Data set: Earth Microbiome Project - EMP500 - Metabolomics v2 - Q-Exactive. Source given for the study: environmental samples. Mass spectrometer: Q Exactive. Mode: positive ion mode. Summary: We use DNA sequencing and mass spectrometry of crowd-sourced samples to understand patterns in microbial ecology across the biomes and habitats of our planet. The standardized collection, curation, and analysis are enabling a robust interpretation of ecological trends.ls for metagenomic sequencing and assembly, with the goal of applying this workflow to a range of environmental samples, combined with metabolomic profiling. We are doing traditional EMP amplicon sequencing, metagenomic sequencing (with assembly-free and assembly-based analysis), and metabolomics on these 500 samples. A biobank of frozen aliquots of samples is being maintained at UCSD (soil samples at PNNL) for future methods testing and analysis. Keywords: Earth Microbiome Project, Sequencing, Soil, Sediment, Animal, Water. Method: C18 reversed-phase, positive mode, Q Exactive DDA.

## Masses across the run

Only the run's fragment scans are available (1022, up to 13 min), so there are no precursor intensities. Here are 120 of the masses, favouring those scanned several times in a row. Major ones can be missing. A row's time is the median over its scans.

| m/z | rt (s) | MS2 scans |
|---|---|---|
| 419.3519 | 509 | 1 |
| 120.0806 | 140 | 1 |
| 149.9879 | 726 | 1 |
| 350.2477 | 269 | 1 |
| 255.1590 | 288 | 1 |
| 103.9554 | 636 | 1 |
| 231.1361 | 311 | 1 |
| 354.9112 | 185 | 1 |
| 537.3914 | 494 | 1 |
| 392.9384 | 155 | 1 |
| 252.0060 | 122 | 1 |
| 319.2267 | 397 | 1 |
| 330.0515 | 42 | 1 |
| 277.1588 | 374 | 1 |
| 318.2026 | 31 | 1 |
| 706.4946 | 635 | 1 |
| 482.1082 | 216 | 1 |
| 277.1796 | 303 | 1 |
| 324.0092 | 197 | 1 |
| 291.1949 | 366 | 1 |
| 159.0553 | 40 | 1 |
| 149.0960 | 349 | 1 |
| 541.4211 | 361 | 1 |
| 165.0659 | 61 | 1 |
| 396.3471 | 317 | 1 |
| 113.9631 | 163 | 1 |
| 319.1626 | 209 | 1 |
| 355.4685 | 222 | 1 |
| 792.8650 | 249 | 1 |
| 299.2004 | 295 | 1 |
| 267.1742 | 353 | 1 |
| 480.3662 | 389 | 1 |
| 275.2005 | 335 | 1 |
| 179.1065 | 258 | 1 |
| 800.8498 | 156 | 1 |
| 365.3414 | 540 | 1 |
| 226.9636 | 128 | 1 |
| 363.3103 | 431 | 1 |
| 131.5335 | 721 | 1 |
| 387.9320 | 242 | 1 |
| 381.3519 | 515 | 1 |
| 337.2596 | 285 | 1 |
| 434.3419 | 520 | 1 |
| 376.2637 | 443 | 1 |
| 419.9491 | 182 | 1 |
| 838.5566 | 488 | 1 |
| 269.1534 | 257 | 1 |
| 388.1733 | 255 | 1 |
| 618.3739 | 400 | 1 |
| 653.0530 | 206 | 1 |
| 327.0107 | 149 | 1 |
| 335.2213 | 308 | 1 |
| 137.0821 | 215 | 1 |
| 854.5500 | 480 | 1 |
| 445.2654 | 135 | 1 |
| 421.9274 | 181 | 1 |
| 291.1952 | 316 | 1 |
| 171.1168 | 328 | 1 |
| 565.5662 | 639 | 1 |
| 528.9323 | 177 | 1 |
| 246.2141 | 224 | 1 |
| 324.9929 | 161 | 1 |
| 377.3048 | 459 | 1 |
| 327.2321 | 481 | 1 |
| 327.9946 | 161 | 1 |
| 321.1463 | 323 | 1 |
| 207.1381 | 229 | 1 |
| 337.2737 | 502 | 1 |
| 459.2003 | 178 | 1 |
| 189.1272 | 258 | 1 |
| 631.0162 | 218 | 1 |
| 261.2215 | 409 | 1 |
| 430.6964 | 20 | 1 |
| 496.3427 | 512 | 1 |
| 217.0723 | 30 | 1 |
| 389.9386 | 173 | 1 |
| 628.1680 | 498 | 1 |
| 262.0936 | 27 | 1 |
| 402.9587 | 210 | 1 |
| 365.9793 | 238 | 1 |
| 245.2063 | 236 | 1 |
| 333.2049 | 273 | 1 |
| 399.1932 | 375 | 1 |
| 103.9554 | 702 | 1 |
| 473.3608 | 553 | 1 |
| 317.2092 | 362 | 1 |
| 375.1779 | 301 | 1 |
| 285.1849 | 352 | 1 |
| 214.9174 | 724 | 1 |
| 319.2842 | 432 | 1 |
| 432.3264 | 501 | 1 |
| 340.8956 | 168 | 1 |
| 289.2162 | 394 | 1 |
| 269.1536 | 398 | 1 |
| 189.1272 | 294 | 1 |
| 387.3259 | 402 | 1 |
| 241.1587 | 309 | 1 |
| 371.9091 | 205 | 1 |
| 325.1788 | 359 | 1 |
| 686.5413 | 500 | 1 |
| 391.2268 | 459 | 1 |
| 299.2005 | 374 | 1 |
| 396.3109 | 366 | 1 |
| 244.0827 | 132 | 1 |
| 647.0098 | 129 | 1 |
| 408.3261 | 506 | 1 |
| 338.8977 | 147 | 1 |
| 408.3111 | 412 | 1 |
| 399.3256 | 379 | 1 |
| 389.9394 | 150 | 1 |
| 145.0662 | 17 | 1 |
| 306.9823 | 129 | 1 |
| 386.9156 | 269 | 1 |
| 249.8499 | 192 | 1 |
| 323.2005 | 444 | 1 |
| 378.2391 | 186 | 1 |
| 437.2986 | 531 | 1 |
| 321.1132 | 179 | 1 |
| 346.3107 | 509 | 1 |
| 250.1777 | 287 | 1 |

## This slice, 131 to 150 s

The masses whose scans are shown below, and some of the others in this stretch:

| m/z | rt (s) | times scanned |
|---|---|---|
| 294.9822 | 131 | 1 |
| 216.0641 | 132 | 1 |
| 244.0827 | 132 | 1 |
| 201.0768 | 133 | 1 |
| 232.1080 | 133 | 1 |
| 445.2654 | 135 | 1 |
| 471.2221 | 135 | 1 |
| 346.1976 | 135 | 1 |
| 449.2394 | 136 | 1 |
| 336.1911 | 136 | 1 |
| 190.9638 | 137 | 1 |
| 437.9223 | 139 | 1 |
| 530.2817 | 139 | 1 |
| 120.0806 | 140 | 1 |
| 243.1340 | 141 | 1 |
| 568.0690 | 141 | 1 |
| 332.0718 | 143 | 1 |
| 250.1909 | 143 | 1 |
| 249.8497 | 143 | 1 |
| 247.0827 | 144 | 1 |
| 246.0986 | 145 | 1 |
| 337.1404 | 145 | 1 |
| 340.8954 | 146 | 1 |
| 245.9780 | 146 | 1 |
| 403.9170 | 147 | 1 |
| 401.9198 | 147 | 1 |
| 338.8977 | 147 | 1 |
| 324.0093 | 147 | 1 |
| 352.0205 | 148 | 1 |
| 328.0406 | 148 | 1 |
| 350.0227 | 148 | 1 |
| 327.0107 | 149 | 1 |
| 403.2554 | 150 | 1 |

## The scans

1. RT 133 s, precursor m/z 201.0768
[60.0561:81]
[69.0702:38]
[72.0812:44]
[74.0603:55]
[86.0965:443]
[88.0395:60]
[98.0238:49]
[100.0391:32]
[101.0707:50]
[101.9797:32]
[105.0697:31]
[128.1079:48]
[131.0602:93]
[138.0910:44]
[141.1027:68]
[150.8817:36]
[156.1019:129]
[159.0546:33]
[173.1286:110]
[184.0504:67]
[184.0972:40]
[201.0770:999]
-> Tentative composition C10H9N4O+. Possibly formed in the source.

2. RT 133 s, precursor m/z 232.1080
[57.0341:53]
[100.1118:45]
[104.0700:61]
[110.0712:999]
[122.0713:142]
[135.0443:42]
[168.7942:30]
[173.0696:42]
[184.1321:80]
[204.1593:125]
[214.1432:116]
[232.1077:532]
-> Composition C12H14N3O2+; not identified further.
Assigned peaks: 232.1077 C12H14N3O2+ precursor | 135.0443 C8H7O2+ | 122.0713 C6H8N3+ | 110.0712 C5H8N3+ | 104.0700 C4H10NO2+ | 57.0341 C3H5O+

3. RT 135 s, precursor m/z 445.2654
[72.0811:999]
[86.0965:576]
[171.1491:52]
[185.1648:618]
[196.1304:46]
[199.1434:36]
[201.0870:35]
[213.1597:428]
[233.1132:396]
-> Likely formula C20H36N4O7 ([M+H]+, ion C20H37N4O7+).
Assigned peaks: 233.1132 C9H17N2O5+ | 213.1597 C11H21N2O2+ | 185.1648 C10H21N2O+ | 171.1491 C9H19N2O+ | 86.0965 C5H12N+ | 72.0811 C4H10N+
Ranked candidates for C20H36N4O7 [M+H]+: CC(C)CC(N)C(=O)NC(C(=O)NC(C(=O)NC(CC(=O)O)C(=O)O)C(C)C)C(C)C (in silico): 9% | CC(C)CC(NC(=O)C(N)C(C)C)C(=O)NC(C(=O)NC(CC(=O)O)C(=O)O)C(C)C (in silico): 4% | something else: 87%

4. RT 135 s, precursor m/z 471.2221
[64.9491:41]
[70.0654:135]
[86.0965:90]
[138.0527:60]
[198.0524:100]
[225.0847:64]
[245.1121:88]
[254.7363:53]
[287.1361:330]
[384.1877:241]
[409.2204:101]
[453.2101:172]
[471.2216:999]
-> Likely formula C22H32N4O6 ([M+Na]+, ion C22H32N4NaO6+). This ion alone may not settle the call.
Assigned peaks: 471.2216 C22H32N4NaO6+ precursor | 453.2101 C22H30N4NaO5+ | 409.2204 C21H30N4NaO3+ | 287.1361 C14H20N2NaO3+ | 225.0847 C8H14N2NaO4+ | 198.0524 C10H9NNaO2+ | 138.0527 C5H9NNaO2+ | 86.0965 C5H12N+ | 70.0654 C4H8N+

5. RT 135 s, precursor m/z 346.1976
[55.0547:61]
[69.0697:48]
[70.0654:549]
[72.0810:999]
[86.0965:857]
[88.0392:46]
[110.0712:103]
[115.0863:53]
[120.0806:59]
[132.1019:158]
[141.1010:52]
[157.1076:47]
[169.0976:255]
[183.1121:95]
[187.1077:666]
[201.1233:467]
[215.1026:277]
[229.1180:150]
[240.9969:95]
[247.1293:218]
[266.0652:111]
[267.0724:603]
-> Likely formula C15H27N3O6 ([M+H]+, ion C15H28N3O6+).
Assigned peaks: 247.1293 C10H19N2O5+ | 229.1180 C10H17N2O4+ | 215.1026 C9H15N2O4+ | 201.1233 C9H17N2O3+ | 187.1077 C8H15N2O3+ | 183.1121 C9H15N2O2+ | 169.0976 C8H13N2O2+ | 132.1019 C6H14NO2+ | 120.0806 C8H10N+ | 115.0863 C5H11N2O+ | 110.0712 C5H8N3+ | 88.0392 C3H6NO2+ | 86.0965 C5H12N+ | 72.0810 C4H10N+ | 70.0654 C4H8N+ | 69.0697 C5H9+ | 55.0547 C4H7+
Ranked candidates for C15H27N3O6 [M+H]+: Val-Asp-Ile, CCC(C)C(NC(=O)C(CC(=O)O)NC(=O)C(N)C(C)C)C(=O)O: 9% | Val-Asp-Leu, CC(C)CC(NC(=O)C(CC(=O)O)NC(=O)C(N)C(C)C)C(=O)O: 7% | something else: 84%

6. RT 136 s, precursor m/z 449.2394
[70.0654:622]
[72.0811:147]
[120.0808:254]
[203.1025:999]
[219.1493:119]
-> Appears at about the same time as scan 4, and the two masses fit one molecule, C22H32N4O6, as [M+Na]+ there and [M+H]+ here. So this ion is probably C22H33N4O6+.
Assigned peaks: 219.1493 C13H19N2O+ | 203.1025 C8H15N2O4+ | 120.0808 C8H10N+ | 72.0811 C4H10N+ | 70.0654 C4H8N+
Ranked candidates for C22H32N4O6 [M+H]+: CC(C)C(N)C(=O)NC(Cc1ccccc1)C(=O)N1CCCC1C(=O)NC(CO)C(=O)O (in silico): 21% | something else: 79%

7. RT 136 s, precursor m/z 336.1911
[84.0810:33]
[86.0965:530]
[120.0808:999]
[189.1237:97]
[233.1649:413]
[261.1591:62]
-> Tentatively Phe-Leu-Gly, CC(C)CC(NC(=O)C(N)Cc1ccccc1)C(=O)NCC(=O)O or a related isomer (C17H25N3O4, [M+H]+).
Assigned peaks: 261.1591 C15H21N2O2+ | 233.1649 C14H21N2O+ | 189.1237 C8H17N2O3+ | 120.0808 C8H10N+ | 86.0965 C5H12N+

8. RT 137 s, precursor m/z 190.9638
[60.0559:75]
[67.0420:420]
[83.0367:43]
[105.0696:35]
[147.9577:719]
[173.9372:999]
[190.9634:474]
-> Reads as inorganic or metal-containing ion.

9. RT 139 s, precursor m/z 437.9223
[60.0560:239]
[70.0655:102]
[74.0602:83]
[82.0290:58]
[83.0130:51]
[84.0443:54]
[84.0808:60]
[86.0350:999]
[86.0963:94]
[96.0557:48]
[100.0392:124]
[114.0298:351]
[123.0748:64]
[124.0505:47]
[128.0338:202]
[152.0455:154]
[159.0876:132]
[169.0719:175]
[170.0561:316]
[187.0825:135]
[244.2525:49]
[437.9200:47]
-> Small ions: 170.0561 C6H8N3O3+, 169.0719 C6H9N4O2+, 152.0455 C6H6N3O2+, 128.0338 C5H6NO3+, 100.0392 C4H6NO2+, 86.0963 C5H12N+, 84.0808 C5H10N+, 84.0443 C4H6NO+, 83.0130 C4H3O2+, 82.0290 C4H4NO+, 74.0602 C3H8NO+, 70.0655 C4H8N+.

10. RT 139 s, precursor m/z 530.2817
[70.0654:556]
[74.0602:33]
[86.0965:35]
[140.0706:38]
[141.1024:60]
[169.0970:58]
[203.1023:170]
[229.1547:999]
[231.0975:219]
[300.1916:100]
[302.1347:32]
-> Likely formula C23H39N5O9 ([M+H]+, ion C23H40N5O9+).
Assigned peaks: 300.1916 C14H26N3O4+ | 231.0975 C9H15N2O5+ | 229.1547 C11H21N2O3+ | 203.1023 C8H15N2O4+ | 169.0970 C8H13N2O2+ | 141.1024 C7H13N2O+ | 70.0654 C4H8N+

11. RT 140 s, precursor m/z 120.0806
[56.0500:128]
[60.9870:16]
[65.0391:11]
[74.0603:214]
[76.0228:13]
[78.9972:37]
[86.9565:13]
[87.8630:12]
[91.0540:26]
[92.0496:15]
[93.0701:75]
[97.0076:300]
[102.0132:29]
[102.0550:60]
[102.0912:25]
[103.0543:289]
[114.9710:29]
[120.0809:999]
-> Composition C8H10N+; not identified further.

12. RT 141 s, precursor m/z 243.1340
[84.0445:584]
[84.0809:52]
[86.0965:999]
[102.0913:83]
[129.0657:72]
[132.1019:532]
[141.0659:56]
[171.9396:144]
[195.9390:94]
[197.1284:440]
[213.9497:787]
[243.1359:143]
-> Composition C11H19N2O4+; not identified further. Likely class: Carboxylic acids and derivatives.
Assigned peaks: 243.1359 C11H19N2O4+ precursor | 197.1284 C10H17N2O2+ | 141.0659 C6H9N2O2+ | 132.1019 C6H14NO2+ | 129.0657 C5H9N2O2+ | 102.0913 C5H12NO+ | 86.0965 C5H12N+ | 84.0809 C5H10N+ | 84.0445 C4H6NO+
Ranked candidates: Pyroglutamylleucine, CC(C)CC(NC(=O)C1CCC(=O)N1)C(=O)O as [M+H]+: 22% | CC(C)CC1NC(=O)C(CCC(=O)O)NC1=O as [M+H]+: 11% | Glu-Leu, CC(C)CC(NC(=O)C(N)CCC(=O)O)C(=O)O as [M+H-H2O]+: 6% | PyroglutamylIsoleucine, CCC(C)C(NC(=O)C1CCC(=O)N1)C(=O)O as [M+H]+: 4% | something else: 57%

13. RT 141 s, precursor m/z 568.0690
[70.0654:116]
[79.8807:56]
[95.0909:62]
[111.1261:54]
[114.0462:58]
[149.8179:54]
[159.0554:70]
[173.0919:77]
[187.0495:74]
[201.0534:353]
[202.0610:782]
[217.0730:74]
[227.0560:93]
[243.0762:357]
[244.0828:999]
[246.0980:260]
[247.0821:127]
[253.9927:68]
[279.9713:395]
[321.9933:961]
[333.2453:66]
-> Small ions: 173.0919 C7H13N2O3+, 70.0654 C4H8N+.

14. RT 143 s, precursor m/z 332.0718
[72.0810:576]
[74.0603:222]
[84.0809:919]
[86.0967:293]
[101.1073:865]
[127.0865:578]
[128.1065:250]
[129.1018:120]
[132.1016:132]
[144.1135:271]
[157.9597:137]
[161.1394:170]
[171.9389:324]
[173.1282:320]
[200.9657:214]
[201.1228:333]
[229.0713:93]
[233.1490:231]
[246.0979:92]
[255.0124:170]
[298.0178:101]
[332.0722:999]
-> Likely formula C11H18BrN5O2 ([M+H]+, ion C11H19BrN5O2+). Likely class: Carboxylic acids and derivatives.
Assigned peaks: 332.0722 C11H19BrN5O2+ precursor | 255.0124 C10H12BrN2O+ | 200.9657 C6H6BrN2O+ | 173.1282 C8H17N2O2+ | 171.9389 C5H3BrNO+ | 161.1394 C6H17N4O+ | 157.9597 C5H5BrN+ | 144.1135 C6H14N3O+ | 132.1016 C6H14NO2+ | 129.1018 C6H13N2O+ | 128.1065 C7H14NO+ | 127.0865 C6H11N2O+ | 101.1073 C5H13N2+ | 86.0967 C5H12N+ | 84.0809 C5H10N+ | 74.0603 C3H8NO+ | 72.0810 C4H10N+

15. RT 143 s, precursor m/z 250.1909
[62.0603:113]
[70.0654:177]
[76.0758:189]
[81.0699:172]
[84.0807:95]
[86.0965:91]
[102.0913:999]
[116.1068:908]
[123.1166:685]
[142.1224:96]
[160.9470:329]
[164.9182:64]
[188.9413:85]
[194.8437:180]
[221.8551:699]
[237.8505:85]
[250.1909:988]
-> Small ions: 142.1224 C8H16NO+, 123.1166 C9H15+, 116.1068 C6H14NO+, 102.0913 C5H12NO+, 86.0965 C5H12N+, 84.0807 C5H10N+, 81.0699 C6H9+, 76.0758 C3H10NO+, 70.0654 C4H8N+, 62.0603 C2H8NO+.

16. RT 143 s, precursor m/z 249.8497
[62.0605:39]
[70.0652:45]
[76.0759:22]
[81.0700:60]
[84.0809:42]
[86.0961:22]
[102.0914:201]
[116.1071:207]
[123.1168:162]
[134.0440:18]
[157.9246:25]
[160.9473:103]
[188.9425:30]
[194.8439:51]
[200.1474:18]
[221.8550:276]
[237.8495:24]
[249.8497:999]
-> Composition C5H2Br2NO+; not identified further. A better scan would help confirm this.

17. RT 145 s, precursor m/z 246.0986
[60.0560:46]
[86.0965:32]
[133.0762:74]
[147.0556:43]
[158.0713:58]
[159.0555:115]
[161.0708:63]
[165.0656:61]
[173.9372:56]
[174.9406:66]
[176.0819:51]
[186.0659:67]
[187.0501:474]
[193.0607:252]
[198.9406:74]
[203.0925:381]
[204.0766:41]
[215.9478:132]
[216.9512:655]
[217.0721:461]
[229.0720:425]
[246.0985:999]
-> Composition C11H12N5O2+; not identified further.
Assigned peaks: 246.0985 C11H12N5O2+ precursor | 229.0720 C11H9N4O2+ | 217.0721 C10H9N4O2+ | 204.0766 C10H10N3O2+ | 203.0925 C10H11N4O+ | 187.0501 C10H7N2O2+ | 186.0659 C10H8N3O+ | 176.0819 C9H10N3O+ | 165.0656 C8H9N2O2+ | 161.0708 C9H9N2O+ | 159.0555 C9H7N2O+ | 158.0713 C9H8N3+ | 147.0556 C8H7N2O+ | 133.0762 C8H9N2+

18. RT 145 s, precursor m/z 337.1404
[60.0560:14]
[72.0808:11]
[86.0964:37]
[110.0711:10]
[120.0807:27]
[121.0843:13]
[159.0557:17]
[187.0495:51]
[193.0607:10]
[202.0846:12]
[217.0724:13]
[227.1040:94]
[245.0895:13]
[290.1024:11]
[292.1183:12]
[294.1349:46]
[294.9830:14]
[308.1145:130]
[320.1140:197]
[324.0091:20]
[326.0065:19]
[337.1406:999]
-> Precursor loses NH3 to 320.1140, HNCO to 294.1349. Small ions: 120.0807 C8H10N+, 110.0711 C5H8N3+, 86.0964 C5H12N+, 72.0808 C4H10N+. Ranked ion formulas (unconfirmed): C17H17N6O2+ 0.09.

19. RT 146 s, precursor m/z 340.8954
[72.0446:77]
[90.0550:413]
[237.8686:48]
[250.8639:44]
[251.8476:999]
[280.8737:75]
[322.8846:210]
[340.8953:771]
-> Precursor loses H2O to 322.8846. Small ions: 90.0550 C3H8NO2+, 72.0446 C3H6NO+.

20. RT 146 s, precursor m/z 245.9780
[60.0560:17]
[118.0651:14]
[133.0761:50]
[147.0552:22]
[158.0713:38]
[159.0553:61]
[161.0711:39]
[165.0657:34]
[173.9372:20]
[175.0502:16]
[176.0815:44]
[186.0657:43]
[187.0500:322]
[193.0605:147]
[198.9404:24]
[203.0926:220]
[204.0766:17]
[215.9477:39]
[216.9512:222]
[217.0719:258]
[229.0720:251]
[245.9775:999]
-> No confident match or formula.

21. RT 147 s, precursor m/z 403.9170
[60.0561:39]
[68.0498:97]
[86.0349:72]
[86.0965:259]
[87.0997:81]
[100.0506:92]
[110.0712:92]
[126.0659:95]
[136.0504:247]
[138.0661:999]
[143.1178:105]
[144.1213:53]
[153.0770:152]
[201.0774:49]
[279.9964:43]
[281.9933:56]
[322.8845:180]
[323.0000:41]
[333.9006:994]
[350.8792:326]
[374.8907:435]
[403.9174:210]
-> Small ions: 153.0770 C6H9N4O+, 143.1178 C7H15N2O+, 138.0661 C6H8N3O+, 126.0659 C5H8N3O+, 110.0712 C5H8N3+, 100.0506 C3H6N3O+, 86.0965 C5H12N+, 68.0498 C4H6N+.

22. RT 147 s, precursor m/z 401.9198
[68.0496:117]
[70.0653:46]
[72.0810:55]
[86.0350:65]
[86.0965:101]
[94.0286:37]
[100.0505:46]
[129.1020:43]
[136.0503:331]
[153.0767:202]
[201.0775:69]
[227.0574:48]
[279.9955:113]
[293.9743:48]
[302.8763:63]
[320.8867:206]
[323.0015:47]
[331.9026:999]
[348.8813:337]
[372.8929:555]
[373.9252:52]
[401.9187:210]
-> Likely formula C11H9Br2N5O2 ([M+H]+, ion C11H10Br2N5O2+). A better scan would help confirm this.
Assigned peaks: 401.9187 C11H10Br2N5O2+ precursor | 373.9252 C10H10Br2N5O+ | 372.8929 C10H7Br2N4O2+ | 348.8813 C7H5Br2N5O2+• | 331.9026 C9H8Br2N3O+ | 320.8867 C8H7Br2N2O2+ | 302.8763 C8H5Br2N2O+ | 279.9955 C10H9BrN4O+• | 201.0775 C10H9N4O+ | 153.0767 C6H9N4O+ | 136.0503 C6H6N3O+ | 100.0505 C3H6N3O+ | 70.0653 C4H8N+ | 68.0496 C4H6N+
Ranked candidates for C11H9Br2N5O2 [M+H]+: N=C1NC(=O)C(=C2CCNC(=O)c3[nH]c(Br)c(Br)c32)N1: 17% | Nc1nc(O)c(C2=CCNC(=O)c3[nH]c(Br)c(Br)c32)[nH]1: 5% | something else: 78%

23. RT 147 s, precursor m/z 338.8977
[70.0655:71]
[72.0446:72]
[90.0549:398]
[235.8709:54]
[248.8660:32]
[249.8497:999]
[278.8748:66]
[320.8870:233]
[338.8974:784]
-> Tentative composition C8H9Br2N2O3+.
Assigned peaks: 338.8974 C8H9Br2N2O3+ precursor | 320.8870 C8H7Br2N2O2+ | 249.8497 C5H2Br2NO+ | 235.8709 C5H4Br2N+ | 90.0549 C3H8NO2+ | 72.0446 C3H6NO+ | 70.0655 C4H8N+
Ranked candidates for C8H8Br2N2O3 [M+H]+: 3-[(4,5-dibromo-1H-pyrrole-2-carbonyl)amino]propanoic acid, O=C(O)CCNC(=O)c1cc(Br)c(Br)[nH]1: 22% | O=C(O)CCNC(=O)c1[nH]cc(Br)c1Br (in silico): 7% | something else: 71%

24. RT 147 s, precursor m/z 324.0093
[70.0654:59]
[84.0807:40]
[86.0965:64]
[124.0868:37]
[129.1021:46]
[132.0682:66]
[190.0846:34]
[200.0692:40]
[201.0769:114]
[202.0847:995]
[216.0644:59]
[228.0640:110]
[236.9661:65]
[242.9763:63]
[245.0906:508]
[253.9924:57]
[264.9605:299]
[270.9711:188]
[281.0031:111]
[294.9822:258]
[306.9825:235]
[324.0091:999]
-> Likely formula C11H10BrN5O2 ([M+H]+, ion C11H11BrN5O2+).
Assigned peaks: 324.0091 C11H11BrN5O2+ precursor | 306.9825 C11H8BrN4O2+ | 294.9822 C10H8BrN4O2+ | 281.0031 C10H10BrN4O+ | 264.9605 C10H6BrN2O2+ | 253.9924 C9H9BrN3O+ | 245.0906 C11H11N5O2+• | 242.9763 C8H8BrN2O2+ | 236.9661 C9H6BrN2O+ | 228.0640 C11H8N4O2+• | 202.0847 C10H10N4O+• | 201.0769 C10H9N4O+ | 70.0654 C4H8N+

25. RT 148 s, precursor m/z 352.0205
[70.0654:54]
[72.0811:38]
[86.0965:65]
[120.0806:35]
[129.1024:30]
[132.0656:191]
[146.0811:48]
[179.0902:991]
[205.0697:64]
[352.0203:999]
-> Small ions: 132.0656 C5H10NO3+, 86.0965 C5H12N+, 70.0654 C4H8N+.

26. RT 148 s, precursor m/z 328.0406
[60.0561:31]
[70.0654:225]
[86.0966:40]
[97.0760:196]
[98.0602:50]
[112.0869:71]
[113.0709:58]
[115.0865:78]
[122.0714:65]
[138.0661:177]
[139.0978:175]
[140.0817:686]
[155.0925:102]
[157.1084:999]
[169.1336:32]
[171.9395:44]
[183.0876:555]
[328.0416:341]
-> Likely formula C11H14BrN5O2 ([M+H]+, ion C11H15BrN5O2+).
Assigned peaks: 328.0416 C11H15BrN5O2+ precursor | 183.0876 C7H11N4O2+ | 171.9395 C5H3BrNO+ | 157.1084 C6H13N4O+ | 155.0925 C6H11N4O+ | 140.0817 C6H10N3O+ | 139.0978 C6H11N4+ | 138.0661 C6H8N3O+ | 122.0714 C6H8N3+ | 115.0865 C5H11N2O+ | 113.0709 C5H9N2O+ | 112.0869 C5H10N3+ | 98.0602 C5H8NO+ | 97.0760 C5H9N2+ | 70.0654 C4H8N+
Ranked candidates for C11H14BrN5O2 [M+H]+: NC1=NC(CCCNC(=O)c2cc(Br)c[nH]2)C(=O)N1 (in silico): 17% | something else: 83%

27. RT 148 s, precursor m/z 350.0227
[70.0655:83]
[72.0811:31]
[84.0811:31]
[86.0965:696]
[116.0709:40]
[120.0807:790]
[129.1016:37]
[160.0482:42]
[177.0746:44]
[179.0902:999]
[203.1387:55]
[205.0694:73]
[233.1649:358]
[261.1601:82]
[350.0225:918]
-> Elutes with scan 26, and together they fit one molecule, C11H14BrN5O2, as [M+H]+ there and [M+Na]+ here. The ion is then C11H14BrN5NaO2+.
Assigned peaks: 350.0225 C11H14BrN5NaO2+ precursor | 205.0694 C7H10N4NaO2+ | 179.0902 C6H12N4NaO+ | 177.0746 C6H10N4NaO+ | 160.0482 C6H7N3NaO+ | 120.0807 C8H10N+ | 86.0965 C5H12N+ | 70.0655 C4H8N+

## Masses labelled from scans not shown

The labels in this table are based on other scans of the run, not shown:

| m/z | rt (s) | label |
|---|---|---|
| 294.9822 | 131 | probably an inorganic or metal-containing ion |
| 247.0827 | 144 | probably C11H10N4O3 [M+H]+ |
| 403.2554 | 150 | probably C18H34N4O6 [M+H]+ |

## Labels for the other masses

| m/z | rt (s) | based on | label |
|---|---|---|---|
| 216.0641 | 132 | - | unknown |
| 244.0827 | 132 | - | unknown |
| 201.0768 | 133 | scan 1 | tentatively C10H9N4O+ |
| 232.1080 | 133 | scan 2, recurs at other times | C12H14N3O2+ (perhaps background, or a peak's tail) |
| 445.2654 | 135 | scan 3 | probably C20H36N4O7 [M+H]+ |
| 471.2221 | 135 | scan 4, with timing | probably [M+Na]+ of the molecule that gives 449.2394 (C22H32N4O6) |
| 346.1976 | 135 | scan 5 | probably C15H27N3O6 [M+H]+ |
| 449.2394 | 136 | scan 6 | probably C22H32N4O6 [M+H]+ |
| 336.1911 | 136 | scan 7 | tentatively Phe-Leu-Gly or an isomer, C17H25N3O4 [M+H]+ |
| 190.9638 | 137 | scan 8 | probably an inorganic or metal-containing ion |
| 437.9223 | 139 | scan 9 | unknown |
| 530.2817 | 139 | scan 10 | probably C23H39N5O9 [M+H]+ |
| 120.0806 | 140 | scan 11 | probably C8H10N+ |
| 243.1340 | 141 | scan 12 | C11H19N2O4+ |
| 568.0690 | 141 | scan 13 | unknown |
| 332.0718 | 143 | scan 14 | probably C11H18BrN5O2 [M+H]+ |
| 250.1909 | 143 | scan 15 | unknown |
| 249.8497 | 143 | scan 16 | probably C5H2Br2NO+ |
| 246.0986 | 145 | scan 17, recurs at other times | C11H12N5O2+ (perhaps background, or a peak's tail) |
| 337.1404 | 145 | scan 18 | unknown |
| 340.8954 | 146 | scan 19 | unknown |
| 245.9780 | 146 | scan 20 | unknown |
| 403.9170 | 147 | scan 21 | unknown |
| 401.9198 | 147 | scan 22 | probably C11H9Br2N5O2 [M+H]+ |
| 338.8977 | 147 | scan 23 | tentatively C8H9Br2N2O3+ |
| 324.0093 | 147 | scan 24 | probably C11H10BrN5O2 [M+H]+ |
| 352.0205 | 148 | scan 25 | unknown |
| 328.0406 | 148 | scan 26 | probably C11H14BrN5O2 [M+H]+ |
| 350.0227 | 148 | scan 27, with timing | probably [M+Na]+ of the molecule that gives 328.0406 (C11H14BrN5O2) |
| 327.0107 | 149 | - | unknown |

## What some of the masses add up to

- At 136 s, 2 masses probably come from one molecule, C22H32N4O6: 449.2394 [M+H]+ and 471.2221 [M+Na]+.
- At 148 s, 2 masses probably come from one molecule, C11H14BrN5O2: 328.0406 [M+H]+ and 350.0227 [M+Na]+.